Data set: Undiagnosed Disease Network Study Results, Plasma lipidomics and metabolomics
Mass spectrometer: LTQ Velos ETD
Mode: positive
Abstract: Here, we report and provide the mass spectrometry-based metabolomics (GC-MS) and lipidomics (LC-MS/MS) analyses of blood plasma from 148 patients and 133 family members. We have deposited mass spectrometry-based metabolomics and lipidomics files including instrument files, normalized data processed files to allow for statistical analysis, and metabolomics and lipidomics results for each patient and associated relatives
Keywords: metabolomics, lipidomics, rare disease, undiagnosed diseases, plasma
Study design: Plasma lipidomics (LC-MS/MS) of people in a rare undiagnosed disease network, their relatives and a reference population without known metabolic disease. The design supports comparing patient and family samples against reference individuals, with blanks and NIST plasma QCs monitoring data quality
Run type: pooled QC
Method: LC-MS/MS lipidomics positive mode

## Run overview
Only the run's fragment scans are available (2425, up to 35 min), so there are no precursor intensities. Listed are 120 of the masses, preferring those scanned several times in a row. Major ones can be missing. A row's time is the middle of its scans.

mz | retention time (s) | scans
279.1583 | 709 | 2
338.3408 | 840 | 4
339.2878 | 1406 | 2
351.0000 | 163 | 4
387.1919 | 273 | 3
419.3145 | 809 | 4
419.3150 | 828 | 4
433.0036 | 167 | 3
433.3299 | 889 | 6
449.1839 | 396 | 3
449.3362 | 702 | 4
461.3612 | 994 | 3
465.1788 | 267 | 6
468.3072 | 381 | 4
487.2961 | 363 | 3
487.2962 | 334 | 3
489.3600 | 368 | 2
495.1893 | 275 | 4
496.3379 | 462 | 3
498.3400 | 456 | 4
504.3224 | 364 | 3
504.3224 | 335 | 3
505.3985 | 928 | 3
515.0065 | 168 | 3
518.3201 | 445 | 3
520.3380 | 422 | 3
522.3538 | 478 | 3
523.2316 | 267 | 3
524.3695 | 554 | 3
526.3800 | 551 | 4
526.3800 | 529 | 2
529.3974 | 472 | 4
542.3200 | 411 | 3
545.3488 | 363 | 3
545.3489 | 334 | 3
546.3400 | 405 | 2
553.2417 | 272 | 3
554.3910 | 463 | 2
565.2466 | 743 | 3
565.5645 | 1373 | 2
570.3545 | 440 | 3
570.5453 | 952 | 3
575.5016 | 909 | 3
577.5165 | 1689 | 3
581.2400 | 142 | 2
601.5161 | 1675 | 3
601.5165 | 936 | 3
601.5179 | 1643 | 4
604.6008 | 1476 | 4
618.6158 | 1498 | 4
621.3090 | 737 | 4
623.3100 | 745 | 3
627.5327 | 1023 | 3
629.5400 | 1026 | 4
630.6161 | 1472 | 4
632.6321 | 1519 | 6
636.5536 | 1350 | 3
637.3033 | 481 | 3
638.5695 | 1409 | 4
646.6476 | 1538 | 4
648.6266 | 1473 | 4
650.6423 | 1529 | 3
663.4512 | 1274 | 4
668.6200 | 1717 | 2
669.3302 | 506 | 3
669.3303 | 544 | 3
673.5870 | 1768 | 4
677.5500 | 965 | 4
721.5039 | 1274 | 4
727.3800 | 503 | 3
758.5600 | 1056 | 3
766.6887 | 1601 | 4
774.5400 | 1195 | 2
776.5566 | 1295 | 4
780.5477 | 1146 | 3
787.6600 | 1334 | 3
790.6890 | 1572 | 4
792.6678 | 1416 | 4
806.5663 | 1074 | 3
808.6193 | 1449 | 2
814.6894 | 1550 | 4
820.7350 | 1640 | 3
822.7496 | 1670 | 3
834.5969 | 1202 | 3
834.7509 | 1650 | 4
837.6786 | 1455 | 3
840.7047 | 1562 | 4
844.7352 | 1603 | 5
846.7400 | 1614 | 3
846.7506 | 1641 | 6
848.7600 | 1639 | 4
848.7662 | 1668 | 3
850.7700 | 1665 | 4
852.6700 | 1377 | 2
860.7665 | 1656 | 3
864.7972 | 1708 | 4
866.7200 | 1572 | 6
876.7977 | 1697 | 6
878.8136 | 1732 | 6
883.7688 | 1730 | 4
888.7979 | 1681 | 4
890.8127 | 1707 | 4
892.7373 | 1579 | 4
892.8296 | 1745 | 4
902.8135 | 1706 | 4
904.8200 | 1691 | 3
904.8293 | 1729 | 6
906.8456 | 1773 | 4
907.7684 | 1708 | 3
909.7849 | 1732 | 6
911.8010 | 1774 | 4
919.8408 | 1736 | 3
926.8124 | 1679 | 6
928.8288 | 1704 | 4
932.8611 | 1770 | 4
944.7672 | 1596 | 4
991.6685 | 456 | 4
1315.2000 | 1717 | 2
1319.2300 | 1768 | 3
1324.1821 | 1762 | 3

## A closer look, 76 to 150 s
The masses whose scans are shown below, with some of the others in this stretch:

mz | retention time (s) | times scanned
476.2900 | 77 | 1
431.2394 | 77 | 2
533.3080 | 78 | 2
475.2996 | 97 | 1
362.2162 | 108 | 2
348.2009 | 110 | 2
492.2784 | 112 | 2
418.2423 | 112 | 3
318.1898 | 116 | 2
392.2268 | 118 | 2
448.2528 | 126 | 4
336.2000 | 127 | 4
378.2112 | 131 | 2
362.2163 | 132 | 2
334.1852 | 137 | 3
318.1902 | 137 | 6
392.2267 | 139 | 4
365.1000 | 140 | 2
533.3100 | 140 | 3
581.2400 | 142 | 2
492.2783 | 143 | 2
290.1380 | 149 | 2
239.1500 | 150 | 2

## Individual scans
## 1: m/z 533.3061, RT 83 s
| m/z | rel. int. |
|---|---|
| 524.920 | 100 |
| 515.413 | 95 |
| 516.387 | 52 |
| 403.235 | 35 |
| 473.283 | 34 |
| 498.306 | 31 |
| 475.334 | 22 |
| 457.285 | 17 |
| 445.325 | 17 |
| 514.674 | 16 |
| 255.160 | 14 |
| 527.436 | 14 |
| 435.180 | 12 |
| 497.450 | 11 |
Best ion formula, uncertain: C30H45O8+. This scan alone may not settle the call. Much of the strong signal is not assigned to this ion.

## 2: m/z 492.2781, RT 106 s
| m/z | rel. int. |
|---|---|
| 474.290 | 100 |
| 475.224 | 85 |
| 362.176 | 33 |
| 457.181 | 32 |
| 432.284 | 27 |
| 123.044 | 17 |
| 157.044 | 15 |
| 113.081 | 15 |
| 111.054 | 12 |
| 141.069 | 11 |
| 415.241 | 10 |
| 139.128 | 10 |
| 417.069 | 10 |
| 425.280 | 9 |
Ion formula C23H42NO10+; adduct and structure open. This scan alone may not settle the call.

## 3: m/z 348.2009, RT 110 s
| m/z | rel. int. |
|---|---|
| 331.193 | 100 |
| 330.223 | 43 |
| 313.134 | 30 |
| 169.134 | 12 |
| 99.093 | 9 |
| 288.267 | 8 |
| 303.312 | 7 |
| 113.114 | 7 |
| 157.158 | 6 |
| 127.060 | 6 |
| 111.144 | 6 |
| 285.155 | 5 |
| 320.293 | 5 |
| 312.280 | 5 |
Best ion formula, uncertain: C16H30NO7+. This scan alone may not settle the call. Much of the strong signal is not assigned to this ion.

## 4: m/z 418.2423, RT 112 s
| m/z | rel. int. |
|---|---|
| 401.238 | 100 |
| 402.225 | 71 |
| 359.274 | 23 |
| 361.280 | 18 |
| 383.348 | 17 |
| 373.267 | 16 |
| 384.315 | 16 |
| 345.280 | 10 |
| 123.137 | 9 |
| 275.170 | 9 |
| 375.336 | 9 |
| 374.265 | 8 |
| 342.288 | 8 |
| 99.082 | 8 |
Best ion formula, uncertain: C20H36NO8+. This scan alone may not settle the call.

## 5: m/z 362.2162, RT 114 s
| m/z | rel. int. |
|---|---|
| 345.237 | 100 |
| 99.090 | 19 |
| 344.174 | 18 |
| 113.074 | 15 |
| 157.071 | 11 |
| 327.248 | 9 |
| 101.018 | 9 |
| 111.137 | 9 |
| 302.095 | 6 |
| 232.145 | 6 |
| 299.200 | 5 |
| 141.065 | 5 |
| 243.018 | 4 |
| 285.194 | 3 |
Ion formula C17H32NO7+; adduct and structure open. This scan alone may not settle the call. Much of the strong signal is not assigned to this ion.

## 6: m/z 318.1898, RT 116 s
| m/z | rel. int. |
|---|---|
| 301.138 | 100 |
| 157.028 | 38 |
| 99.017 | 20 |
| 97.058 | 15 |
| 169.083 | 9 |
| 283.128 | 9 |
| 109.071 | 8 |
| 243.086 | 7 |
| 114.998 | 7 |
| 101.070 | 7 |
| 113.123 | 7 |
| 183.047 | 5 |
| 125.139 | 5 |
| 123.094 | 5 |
Ion formula C15H28NO6+; adduct and structure open. This scan alone may not settle the call. Much of the strong signal is not assigned to this ion.

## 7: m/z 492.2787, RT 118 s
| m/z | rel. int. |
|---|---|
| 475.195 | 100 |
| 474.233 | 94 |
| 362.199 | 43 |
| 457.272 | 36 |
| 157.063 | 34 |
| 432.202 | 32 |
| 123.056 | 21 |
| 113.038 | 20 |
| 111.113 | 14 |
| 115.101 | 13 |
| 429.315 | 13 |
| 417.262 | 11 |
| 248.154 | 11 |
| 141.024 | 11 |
Ion formula C23H42NO10+; adduct and structure open. This scan alone may not settle the call.

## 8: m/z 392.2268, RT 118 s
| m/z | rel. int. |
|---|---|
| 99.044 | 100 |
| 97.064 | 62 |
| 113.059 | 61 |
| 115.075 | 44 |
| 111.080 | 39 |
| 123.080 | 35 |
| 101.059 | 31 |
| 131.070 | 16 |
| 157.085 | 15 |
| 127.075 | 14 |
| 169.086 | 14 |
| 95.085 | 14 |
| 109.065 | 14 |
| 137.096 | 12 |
Best ion formula, uncertain: C18H34NO8+. Confidence 0.64.
Peaks:
- m/z 95.085 C7H11+
- m/z 97.064 C6H9O+
- m/z 99.044 C5H7O2+
- m/z 101.059 C5H9O2+
- m/z 109.065 C7H9O+
- m/z 111.080 C7H11O+
- m/z 113.059 C6H9O2+
- m/z 115.075 C6H11O2+
- m/z 123.080 C8H11O+
- m/z 127.075 C7H11O2+
- m/z 131.070 C6H11O3+
- m/z 137.096 C9H13O+
- m/z 157.085 C8H13O3+
- m/z 169.086 C9H13O3+

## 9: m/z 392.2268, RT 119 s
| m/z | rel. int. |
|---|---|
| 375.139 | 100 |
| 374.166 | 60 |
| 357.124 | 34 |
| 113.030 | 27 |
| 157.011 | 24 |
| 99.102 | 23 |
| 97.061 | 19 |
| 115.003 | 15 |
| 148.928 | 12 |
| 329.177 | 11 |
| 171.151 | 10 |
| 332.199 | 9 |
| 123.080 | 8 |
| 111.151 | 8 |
By mass alone: 123.080 C8H11O+.

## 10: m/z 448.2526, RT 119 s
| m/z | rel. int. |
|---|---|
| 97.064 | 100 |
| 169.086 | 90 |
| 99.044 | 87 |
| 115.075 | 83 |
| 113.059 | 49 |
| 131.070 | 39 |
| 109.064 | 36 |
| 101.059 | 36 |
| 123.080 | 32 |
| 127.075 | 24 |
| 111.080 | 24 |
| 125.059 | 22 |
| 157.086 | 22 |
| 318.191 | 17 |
Best ion formula, uncertain: C21H38NO9+. Confidence 0.59.
Peaks:
- m/z 97.064 C6H9O+
- m/z 99.044 C5H7O2+
- m/z 101.059 C5H9O2+
- m/z 109.064 C7H9O+
- m/z 111.080 C7H11O+
- m/z 113.059 C6H9O2+
- m/z 115.075 C6H11O2+
- m/z 123.080 C8H11O+
- m/z 125.059 C7H9O2+
- m/z 127.075 C7H11O2+
- m/z 131.070 C6H11O3+
- m/z 157.086 C8H13O3+
- m/z 169.086 C9H13O3+
- m/z 318.191 C15H28NO6+

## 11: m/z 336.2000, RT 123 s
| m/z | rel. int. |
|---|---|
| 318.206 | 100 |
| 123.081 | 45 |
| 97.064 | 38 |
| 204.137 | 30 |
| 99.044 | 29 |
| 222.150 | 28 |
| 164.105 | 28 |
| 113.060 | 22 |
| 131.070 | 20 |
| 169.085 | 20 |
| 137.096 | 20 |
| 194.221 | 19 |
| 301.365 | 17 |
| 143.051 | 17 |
Best ion formula, uncertain: C15H30NO7+. This ion alone may not settle the call.

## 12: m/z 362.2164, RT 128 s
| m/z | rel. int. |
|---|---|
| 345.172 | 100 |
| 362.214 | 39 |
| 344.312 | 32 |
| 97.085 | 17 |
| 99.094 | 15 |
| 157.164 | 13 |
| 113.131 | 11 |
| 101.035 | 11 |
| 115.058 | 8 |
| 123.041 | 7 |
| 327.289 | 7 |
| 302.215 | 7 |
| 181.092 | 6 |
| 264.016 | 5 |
Ion formula C17H32NO7+; adduct and structure open. This scan alone may not settle the call. Much of the strong signal is not assigned to this ion.

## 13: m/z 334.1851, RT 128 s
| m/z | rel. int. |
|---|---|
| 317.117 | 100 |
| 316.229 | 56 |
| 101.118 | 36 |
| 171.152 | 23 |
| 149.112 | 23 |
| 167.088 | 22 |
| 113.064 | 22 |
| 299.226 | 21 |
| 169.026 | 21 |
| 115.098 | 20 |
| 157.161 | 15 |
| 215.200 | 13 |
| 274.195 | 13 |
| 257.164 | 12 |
Ion formula C15H28NO7+; adduct and structure open. This scan alone may not settle the call. Much of the strong signal is not assigned to this ion.

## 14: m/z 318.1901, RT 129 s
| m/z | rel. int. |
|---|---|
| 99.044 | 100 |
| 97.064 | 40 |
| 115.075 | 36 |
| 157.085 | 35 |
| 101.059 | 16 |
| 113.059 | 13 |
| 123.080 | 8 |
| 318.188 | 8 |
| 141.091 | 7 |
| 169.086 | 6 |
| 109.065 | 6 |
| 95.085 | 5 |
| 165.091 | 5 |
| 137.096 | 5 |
C15H28NO6+; most likely C15H24O6 as [M+NH4]+. No structure assigned. Confidence 0.87.
Peaks:
- m/z 95.085 C7H11+
- m/z 97.064 C6H9O+
- m/z 99.044 C5H7O2+
- m/z 101.059 C5H9O2+
- m/z 109.065 C7H9O+
- m/z 113.059 C6H9O2+
- m/z 115.075 C6H11O2+
- m/z 123.080 C8H11O+
- m/z 137.096 C9H13O+
- m/z 141.091 C8H13O2+
- m/z 157.085 C8H13O3+
- m/z 165.091 C10H13O2+
- m/z 169.086 C9H13O3+
- m/z 318.188 C15H28NO6+ (precursor)
Possible structures for C15H24O6 [M+NH4]+ (probability):
- 0.11 CC=COC1C(C2COC(C)(C)O2)OC2OC(C)(C)OC21
- 0.89 other

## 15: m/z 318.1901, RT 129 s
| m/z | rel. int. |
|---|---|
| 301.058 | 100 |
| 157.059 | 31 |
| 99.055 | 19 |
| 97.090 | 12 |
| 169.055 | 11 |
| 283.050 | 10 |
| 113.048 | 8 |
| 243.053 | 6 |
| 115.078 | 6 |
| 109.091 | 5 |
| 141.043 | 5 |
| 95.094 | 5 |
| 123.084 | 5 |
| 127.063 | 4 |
Ion formula C15H28NO6+; adduct and structure open. This scan alone may not settle the call. Much of the strong signal is not assigned to this ion.

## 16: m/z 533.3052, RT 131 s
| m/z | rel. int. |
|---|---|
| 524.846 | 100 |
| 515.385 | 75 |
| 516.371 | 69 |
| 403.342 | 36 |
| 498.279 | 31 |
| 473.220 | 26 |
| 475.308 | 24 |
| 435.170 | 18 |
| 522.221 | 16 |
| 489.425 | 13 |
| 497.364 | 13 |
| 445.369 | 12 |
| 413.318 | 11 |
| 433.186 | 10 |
Best ion formula, uncertain: C28H46NaO8+. This scan alone may not settle the call. Much of the strong signal is not assigned to this ion.

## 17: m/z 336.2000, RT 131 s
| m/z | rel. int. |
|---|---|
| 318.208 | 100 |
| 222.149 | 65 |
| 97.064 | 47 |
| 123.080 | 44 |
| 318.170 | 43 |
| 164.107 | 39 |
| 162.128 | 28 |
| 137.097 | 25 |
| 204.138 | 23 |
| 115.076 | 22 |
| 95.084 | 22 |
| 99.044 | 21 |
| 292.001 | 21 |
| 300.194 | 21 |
Best ion formula, uncertain: C15H30NO7+. This ion alone may not settle the call. Confidence 0.75.
Peaks:
- m/z 95.084 C7H11+
- m/z 97.064 C6H9O+
- m/z 99.044 C5H7O2+
- m/z 115.076 C6H11O2+
- m/z 123.080 C8H11O+
- m/z 137.097 C9H13O+
- m/z 162.128 C11H16N+
- m/z 164.107 C10H14NO+
- m/z 204.138 C13H18NO+
- m/z 222.149 C13H20NO2+

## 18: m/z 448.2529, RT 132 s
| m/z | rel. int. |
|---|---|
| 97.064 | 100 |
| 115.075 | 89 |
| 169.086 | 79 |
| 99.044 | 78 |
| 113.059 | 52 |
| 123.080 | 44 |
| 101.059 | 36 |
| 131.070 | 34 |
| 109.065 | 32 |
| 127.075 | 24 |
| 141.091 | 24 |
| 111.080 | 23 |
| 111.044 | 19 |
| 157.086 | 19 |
Best ion formula, uncertain: C21H38NO9+. Confidence 0.59.
Peaks:
- m/z 97.064 C6H9O+
- m/z 99.044 C5H7O2+
- m/z 101.059 C5H9O2+
- m/z 109.065 C7H9O+
- m/z 111.044 C6H7O2+
- m/z 111.080 C7H11O+
- m/z 113.059 C6H9O2+
- m/z 115.075 C6H11O2+
- m/z 123.080 C8H11O+
- m/z 127.075 C7H11O2+
- m/z 131.070 C6H11O3+
- m/z 141.091 C8H13O2+
- m/z 157.086 C8H13O3+
- m/z 169.086 C9H13O3+

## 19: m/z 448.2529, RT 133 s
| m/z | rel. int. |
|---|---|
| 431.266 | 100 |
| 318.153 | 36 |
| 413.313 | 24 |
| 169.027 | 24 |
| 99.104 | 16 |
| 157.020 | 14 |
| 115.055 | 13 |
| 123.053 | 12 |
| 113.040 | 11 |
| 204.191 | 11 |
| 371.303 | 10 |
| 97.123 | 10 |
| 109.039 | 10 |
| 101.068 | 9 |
By mass alone: 109.039 C5H5N2O+.

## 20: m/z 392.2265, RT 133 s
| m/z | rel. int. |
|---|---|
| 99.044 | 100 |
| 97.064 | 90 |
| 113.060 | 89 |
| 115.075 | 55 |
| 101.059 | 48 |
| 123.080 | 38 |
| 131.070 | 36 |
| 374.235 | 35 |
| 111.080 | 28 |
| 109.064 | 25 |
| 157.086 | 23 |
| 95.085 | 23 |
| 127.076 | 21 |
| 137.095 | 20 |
Best ion formula, uncertain: C18H34NO8+. Confidence 0.64.
Peaks:
- m/z 95.085 C7H11+
- m/z 97.064 C6H9O+
- m/z 99.044 C5H7O2+
- m/z 101.059 C5H9O2+
- m/z 109.064 C7H9O+
- m/z 111.080 C7H11O+
- m/z 113.060 C6H9O2+
- m/z 115.075 C6H11O2+
- m/z 123.080 C8H11O+
- m/z 127.076 C7H11O2+
- m/z 131.070 C6H11O3+
- m/z 137.095 C9H13O+
- m/z 157.086 C8H13O3+

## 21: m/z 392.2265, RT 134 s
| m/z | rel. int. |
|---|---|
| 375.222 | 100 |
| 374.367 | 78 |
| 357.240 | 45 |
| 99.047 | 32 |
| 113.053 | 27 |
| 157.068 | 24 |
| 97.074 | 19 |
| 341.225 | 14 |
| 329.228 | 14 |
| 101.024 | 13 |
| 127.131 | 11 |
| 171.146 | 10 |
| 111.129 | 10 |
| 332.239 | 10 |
Best ion formula, uncertain: C18H34NO8+. This scan alone may not settle the call.

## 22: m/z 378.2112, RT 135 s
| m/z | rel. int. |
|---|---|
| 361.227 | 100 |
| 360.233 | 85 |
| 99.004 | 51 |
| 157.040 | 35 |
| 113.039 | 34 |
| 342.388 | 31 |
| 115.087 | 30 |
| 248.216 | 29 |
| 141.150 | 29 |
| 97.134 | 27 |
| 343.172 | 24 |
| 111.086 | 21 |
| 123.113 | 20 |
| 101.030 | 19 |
By mass alone: 115.087 C5H11N2O+, 113.039 C9H5+.

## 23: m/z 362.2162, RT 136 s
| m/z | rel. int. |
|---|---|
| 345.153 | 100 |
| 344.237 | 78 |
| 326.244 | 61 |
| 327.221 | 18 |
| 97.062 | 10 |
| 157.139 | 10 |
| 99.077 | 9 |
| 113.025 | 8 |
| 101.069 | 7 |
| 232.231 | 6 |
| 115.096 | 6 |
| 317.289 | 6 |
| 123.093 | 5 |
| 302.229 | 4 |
Ion formula C17H32NO7+; adduct and structure open. This scan alone may not settle the call. Much of the strong signal is not assigned to this ion.

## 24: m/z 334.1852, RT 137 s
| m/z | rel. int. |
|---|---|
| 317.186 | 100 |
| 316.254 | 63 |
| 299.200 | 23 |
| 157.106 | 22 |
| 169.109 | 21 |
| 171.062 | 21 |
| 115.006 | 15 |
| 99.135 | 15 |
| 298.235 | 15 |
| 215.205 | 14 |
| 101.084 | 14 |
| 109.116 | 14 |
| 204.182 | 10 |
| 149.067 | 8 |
Ion formula C15H28NO7+; adduct and structure open. This scan alone may not settle the call.

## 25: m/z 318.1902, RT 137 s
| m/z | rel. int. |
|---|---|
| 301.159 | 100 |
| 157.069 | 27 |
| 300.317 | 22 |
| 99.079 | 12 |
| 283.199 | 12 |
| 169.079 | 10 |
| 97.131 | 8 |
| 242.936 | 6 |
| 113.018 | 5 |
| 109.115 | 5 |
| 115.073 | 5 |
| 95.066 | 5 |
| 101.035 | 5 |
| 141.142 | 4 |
Ion formula C15H28NO6+; adduct and structure open. This scan alone may not settle the call.

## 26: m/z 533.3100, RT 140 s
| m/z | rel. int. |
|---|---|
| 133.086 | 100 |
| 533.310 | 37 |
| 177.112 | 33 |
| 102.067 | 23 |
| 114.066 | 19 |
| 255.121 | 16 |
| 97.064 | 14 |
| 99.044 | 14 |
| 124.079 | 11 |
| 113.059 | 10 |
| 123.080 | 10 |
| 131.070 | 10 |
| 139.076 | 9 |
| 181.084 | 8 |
By mass alone: 139.076 C8H11O2+, 133.086 C6H13O3+, 131.070 C6H11O3+, 123.080 C8H11O+, 114.066 C4H8N3O+, 113.059 C6H9O2+, 99.044 C5H7O2+, 97.064 C6H9O+. Possible markers: 133.086 (polyethylene glycol unit).

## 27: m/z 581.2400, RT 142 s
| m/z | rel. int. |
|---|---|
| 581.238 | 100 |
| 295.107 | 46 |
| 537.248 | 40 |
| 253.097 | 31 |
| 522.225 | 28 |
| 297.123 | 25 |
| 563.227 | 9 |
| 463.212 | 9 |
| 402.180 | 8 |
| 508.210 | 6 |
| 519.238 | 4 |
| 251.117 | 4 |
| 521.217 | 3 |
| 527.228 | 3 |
C33H33N4O6+; most likely C33H32N4O6 as [M+H]+. No structure assigned. Confidence 0.75. Class: Tetrapyrroles and derivatives.
Peaks:
- m/z 251.117 C16H15N2O+
- m/z 253.097 C15H13N2O2+
- m/z 295.107 C17H15N2O3+
- m/z 297.123 C17H17N2O3+
- m/z 402.180 C24H24N3O3+
- m/z 508.210 C32H30NO5+
- m/z 519.238 C32H31N4O3+
- m/z 521.217 C31H29N4O4+
- m/z 527.228 C30H31N4O5+
- m/z 537.248 C32H33N4O4+
- m/z 563.227 C33H31N4O5+
- m/z 581.238 C33H33N4O6+ (precursor)

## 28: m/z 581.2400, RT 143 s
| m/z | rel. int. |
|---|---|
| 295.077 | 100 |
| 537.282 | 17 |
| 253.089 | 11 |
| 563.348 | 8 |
Best ion formula, uncertain: C33H33N4O6+. This scan alone may not settle the call.

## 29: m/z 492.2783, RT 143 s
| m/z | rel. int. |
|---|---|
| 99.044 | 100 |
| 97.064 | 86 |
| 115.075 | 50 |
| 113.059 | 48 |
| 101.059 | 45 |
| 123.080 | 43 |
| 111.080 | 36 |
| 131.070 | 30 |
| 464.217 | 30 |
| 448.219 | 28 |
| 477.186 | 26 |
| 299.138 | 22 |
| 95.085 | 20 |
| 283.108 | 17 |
Ion formula C23H42NO10+; adduct and structure open. Confidence 0.95.
Peaks:
- m/z 95.085 C7H11+
- m/z 97.064 C6H9O+
- m/z 99.044 C5H7O2+
- m/z 101.059 C5H9O2+
- m/z 111.080 C7H11O+
- m/z 113.059 C6H9O2+
- m/z 115.075 C6H11O2+
- m/z 123.080 C8H11O+
- m/z 131.070 C6H11O3+

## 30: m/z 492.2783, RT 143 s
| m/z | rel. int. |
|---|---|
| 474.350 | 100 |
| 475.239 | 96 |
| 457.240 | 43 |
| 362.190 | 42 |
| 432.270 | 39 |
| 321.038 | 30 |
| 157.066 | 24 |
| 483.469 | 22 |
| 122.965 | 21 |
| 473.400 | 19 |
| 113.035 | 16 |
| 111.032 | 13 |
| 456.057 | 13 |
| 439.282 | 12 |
Ion formula C23H42NO10+; adduct and structure open. This scan alone may not settle the call.

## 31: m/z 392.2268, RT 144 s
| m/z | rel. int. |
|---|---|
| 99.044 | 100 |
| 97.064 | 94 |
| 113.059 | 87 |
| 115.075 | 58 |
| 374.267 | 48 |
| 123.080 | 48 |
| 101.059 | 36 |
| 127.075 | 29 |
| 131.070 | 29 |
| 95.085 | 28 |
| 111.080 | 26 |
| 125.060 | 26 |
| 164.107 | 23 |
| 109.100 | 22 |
Best ion formula, uncertain: C18H34NO8+. Confidence 0.64.
Peaks:
- m/z 95.085 C7H11+
- m/z 97.064 C6H9O+
- m/z 99.044 C5H7O2+
- m/z 101.059 C5H9O2+
- m/z 109.100 C8H13+
- m/z 111.080 C7H11O+
- m/z 113.059 C6H9O2+
- m/z 115.075 C6H11O2+
- m/z 123.080 C8H11O+
- m/z 125.060 C7H9O2+
- m/z 127.075 C7H11O2+
- m/z 131.070 C6H11O3+
- m/z 164.107 C10H14NO+

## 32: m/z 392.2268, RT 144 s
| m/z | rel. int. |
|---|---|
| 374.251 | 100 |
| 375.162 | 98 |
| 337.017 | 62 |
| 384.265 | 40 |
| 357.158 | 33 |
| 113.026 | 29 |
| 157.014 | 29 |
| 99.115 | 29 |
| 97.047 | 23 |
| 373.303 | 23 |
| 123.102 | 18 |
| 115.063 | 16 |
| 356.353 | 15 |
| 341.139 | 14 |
Best ion formula, uncertain: C18H34NO8+. This scan alone may not settle the call.

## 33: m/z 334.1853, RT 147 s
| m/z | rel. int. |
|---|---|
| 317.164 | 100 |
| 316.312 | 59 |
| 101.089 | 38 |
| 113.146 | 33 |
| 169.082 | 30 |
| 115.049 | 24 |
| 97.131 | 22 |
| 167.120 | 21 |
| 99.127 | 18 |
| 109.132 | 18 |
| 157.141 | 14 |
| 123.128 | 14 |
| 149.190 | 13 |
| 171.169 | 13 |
Ion formula C15H28NO7+; adduct and structure open. This scan alone may not settle the call. Much of the strong signal is not assigned to this ion.

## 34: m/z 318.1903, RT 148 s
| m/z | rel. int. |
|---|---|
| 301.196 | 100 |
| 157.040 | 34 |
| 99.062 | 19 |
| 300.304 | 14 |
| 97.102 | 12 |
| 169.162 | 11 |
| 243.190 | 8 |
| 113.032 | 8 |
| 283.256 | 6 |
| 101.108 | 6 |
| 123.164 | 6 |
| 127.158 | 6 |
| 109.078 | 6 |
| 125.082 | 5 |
Ion formula C15H28NO6+; adduct and structure open. This scan alone may not settle the call. Much of the strong signal is not assigned to this ion.

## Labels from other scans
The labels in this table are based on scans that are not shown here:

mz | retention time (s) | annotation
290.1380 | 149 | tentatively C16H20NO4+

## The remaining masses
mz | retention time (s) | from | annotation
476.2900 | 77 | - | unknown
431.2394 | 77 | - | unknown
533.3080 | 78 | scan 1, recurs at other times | tentatively C30H45O8+ (the spectrum may be mixed) (perhaps background, or a peak's tail)
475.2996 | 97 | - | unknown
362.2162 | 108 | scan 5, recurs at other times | probably C17H32NO7+ (the spectrum may be mixed) (perhaps background, or a peak's tail)
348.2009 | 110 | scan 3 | tentatively C16H30NO7+ (the spectrum may be mixed)
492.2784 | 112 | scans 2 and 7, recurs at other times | probably C23H42NO10+ (perhaps background, or a peak's tail)
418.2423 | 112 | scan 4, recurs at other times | tentatively C20H36NO8+ (perhaps background, or a peak's tail)
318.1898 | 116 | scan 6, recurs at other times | probably C15H28NO6+ (the spectrum may be mixed) (perhaps background, or a peak's tail)
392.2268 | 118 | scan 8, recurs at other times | tentatively C18H34NO8+ (perhaps background, or a peak's tail)
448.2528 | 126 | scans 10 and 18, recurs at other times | tentatively C21H38NO9+ (perhaps background, or a peak's tail)
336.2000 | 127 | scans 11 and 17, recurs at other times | tentatively C15H30NO7+ (perhaps background, or a peak's tail)
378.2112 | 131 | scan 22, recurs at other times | unknown (perhaps background, or a peak's tail)
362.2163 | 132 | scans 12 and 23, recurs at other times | probably C17H32NO7+ (the spectrum may be mixed) (perhaps background, or a peak's tail)
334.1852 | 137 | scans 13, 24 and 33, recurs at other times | probably C15H28NO7+ (the spectrum may be mixed) (perhaps background, or a peak's tail)
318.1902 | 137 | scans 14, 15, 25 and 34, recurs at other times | probably C15H24O6 [M+NH4]+ (perhaps background, or a peak's tail)
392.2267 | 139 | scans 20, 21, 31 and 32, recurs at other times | tentatively C18H34NO8+ (perhaps background, or a peak's tail)
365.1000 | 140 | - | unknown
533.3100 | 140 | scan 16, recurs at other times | tentatively C28H46NaO8+ (the spectrum may be mixed) (perhaps background, or a peak's tail)
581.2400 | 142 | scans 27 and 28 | probably C33H32N4O6 [M+H]+
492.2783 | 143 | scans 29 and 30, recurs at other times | C23H42NO10+ (perhaps background, or a peak's tail)
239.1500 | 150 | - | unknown